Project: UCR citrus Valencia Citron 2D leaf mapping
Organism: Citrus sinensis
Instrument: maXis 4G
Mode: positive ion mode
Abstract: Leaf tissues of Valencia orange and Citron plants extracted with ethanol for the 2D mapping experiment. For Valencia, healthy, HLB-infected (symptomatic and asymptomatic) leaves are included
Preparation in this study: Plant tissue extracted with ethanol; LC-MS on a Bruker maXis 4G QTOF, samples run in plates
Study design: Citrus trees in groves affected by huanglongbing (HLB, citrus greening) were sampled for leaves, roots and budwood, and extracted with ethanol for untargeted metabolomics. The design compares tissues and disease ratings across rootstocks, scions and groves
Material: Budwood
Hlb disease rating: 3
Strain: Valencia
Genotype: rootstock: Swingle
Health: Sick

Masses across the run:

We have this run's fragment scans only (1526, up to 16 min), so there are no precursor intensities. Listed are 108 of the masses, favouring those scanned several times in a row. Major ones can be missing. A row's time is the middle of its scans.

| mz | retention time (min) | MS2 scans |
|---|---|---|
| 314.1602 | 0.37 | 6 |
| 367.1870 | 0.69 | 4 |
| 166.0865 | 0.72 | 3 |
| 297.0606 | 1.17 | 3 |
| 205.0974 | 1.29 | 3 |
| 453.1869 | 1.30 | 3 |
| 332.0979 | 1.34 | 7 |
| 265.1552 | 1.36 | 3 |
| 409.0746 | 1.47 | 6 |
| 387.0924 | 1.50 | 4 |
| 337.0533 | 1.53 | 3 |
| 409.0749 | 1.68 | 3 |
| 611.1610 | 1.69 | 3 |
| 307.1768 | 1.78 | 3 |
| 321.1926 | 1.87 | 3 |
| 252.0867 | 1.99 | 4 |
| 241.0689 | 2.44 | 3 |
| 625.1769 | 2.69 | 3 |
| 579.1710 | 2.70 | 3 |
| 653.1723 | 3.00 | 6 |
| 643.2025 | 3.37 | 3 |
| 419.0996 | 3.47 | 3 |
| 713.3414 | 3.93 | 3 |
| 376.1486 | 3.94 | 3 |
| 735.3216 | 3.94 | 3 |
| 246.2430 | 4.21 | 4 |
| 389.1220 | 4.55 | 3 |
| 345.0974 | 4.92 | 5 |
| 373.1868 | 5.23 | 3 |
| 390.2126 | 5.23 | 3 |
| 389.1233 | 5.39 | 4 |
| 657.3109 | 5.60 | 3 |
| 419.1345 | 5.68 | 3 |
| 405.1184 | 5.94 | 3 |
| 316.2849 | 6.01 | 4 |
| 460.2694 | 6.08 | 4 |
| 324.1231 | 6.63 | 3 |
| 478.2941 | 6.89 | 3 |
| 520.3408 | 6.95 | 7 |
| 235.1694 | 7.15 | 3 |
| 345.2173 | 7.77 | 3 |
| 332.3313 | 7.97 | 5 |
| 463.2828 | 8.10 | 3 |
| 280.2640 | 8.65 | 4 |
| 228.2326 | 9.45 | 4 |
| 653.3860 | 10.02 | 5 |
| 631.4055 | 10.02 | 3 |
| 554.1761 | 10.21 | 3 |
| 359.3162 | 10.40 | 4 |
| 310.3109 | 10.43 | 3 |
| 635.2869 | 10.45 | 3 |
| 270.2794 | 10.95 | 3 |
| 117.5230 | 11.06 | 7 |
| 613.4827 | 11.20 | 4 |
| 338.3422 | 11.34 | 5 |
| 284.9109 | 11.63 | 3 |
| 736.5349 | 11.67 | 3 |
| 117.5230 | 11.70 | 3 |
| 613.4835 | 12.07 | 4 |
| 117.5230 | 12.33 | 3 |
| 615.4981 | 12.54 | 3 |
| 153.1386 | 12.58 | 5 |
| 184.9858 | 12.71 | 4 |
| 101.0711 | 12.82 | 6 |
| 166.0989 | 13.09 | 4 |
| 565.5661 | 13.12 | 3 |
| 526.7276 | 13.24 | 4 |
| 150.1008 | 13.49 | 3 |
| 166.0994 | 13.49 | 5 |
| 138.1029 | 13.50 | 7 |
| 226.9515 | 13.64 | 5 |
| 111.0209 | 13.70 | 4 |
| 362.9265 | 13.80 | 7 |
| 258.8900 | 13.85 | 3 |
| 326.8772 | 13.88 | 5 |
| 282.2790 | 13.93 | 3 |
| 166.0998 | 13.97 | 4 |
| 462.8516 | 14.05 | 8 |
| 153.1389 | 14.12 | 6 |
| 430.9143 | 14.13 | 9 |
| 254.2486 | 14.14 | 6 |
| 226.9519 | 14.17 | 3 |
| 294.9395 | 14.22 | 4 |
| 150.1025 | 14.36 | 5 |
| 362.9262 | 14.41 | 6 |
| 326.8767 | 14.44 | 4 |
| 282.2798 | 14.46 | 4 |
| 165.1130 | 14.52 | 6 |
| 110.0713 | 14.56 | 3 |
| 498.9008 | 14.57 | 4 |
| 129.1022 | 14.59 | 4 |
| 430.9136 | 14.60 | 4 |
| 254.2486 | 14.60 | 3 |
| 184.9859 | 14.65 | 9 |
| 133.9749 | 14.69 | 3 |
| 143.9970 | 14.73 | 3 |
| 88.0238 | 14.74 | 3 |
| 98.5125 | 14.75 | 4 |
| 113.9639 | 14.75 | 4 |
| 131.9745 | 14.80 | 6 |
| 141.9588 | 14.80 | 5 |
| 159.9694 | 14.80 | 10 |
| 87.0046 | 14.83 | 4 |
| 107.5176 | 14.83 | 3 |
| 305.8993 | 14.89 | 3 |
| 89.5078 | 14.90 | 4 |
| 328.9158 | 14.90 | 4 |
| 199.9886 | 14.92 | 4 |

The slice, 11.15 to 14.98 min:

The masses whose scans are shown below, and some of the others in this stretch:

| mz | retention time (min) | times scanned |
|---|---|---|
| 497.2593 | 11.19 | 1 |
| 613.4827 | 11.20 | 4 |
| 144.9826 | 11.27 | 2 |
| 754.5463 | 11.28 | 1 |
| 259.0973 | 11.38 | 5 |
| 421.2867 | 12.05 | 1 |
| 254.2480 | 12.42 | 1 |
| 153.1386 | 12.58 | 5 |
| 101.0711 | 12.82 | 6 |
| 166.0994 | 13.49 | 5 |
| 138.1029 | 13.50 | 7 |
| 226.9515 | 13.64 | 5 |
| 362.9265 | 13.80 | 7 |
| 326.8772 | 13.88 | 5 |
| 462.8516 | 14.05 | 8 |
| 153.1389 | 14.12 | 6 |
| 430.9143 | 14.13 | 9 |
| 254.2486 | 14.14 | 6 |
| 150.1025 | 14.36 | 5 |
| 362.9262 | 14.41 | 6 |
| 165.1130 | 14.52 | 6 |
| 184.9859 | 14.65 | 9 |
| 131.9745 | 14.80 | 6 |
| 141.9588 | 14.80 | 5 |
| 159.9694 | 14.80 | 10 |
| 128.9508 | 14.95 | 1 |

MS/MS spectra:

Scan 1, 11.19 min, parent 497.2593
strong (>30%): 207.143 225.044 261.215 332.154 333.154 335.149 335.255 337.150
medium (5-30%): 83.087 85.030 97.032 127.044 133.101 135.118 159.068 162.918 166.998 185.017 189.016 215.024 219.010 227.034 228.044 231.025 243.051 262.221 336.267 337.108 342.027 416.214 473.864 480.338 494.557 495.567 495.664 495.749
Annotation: Fragments with one fitting formula: 133.101 C10H13+, 83.087 C6H11+.

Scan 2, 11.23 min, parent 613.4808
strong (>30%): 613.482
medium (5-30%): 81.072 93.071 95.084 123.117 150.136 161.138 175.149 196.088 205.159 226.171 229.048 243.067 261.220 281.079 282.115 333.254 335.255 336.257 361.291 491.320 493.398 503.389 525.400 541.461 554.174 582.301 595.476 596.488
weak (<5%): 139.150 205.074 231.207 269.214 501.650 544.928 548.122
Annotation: Tentative composition C39H65O5+.

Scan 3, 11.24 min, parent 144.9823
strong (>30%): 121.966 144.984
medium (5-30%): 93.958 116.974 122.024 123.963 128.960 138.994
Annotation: Reads as inorganic or metal-containing ion. Confidence 0.80.

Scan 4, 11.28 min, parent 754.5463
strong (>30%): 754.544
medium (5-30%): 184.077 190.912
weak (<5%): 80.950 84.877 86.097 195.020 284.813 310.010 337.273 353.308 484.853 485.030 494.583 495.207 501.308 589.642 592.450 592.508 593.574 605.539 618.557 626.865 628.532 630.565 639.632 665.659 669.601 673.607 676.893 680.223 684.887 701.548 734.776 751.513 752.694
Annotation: Tentative formulas, best first: C42H76NO10+, score 0.14. Fragments with one fitting formula: 86.097 C5H12N+.

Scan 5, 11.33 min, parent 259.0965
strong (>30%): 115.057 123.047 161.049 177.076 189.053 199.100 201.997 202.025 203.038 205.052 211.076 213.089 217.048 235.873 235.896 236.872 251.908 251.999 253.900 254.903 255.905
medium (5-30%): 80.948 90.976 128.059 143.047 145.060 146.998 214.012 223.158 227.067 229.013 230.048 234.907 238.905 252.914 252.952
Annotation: Precursor loses C3H6 to 217.048.

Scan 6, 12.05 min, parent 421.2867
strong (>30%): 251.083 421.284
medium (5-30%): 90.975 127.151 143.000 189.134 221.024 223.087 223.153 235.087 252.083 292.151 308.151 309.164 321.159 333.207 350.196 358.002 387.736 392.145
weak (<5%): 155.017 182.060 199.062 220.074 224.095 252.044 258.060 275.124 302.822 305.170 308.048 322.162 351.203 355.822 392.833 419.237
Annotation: C27H37N2O2+; most likely C27H36N2O2 as [M+H]+. No structure assigned. Confidence 0.75. Likely class: Anthracenes.
Chance of each structure for C27H36N2O2 [M+H]+: 1-(2-ethylhexylamino)-4-(pentylamino)anthracene-9,10-dione, CCCCCNc1ccc(NCC(CC)CCCC)c2c1C(=O)c1ccccc1C2=O: 0.38; CCCCC(CC)CNc1ccc(NCCC(C)C)c2c1C(=O)c1ccccc1C2=O: 0.14; not listed: 0.48
Peak assignments: 421.284 = precursor; 351.203 = C22H27N2O2+ (loss of C5H10); 321.159 = C20H21N2O2+; 251.083 = C15H11N2O2+; 235.087 = C15H11N2O+; 223.087 = C14H11N2O+; 182.060 = C12H8NO+

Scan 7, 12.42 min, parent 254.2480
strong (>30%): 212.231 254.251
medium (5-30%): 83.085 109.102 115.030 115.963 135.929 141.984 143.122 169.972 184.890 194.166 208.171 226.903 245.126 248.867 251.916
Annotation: Fragments with one fitting formula: 109.102 C8H13+, 83.085 C6H11+.

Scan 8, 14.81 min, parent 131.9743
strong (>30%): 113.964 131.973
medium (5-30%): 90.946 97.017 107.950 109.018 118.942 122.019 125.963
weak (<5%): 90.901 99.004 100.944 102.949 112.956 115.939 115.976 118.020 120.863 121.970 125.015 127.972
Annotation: Reads as inorganic or metal-containing ion. Confidence 0.80.

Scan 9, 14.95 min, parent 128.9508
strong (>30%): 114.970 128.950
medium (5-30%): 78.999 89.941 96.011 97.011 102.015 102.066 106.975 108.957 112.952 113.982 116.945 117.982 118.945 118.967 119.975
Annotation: Tentative composition C2H3Cl2O2+. This scan alone may not settle the call. Some main peaks are unassigned, so the spectrum may be mixed.

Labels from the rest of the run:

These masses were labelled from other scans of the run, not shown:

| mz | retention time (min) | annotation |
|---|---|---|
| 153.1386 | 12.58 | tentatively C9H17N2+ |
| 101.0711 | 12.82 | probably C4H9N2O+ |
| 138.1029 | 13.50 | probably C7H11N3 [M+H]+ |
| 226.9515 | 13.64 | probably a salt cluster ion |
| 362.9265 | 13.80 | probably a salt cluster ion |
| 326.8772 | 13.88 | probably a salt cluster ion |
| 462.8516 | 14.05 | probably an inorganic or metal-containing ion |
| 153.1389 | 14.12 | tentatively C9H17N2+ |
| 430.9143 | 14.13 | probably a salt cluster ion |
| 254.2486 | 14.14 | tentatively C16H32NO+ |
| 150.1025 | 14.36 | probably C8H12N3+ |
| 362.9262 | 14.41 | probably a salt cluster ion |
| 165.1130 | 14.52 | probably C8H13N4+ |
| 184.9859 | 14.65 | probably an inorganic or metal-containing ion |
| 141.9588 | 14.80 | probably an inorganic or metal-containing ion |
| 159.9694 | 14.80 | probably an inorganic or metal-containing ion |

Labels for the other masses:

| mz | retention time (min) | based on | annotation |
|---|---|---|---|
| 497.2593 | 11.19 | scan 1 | unknown |
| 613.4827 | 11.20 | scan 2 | tentatively C39H65O5+ |
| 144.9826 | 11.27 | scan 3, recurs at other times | probably an inorganic or metal-containing ion (perhaps background, or a peak's tail) |
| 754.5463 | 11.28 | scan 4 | unknown |
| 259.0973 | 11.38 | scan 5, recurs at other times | unknown (perhaps background, or a peak's tail) |
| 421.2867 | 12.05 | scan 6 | probably C27H36N2O2 [M+H]+ |
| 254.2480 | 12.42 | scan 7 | unknown |
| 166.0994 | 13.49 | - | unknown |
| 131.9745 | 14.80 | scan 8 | probably an inorganic or metal-containing ion |
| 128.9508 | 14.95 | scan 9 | tentatively C2H3Cl2O2+ (the spectrum may be mixed) |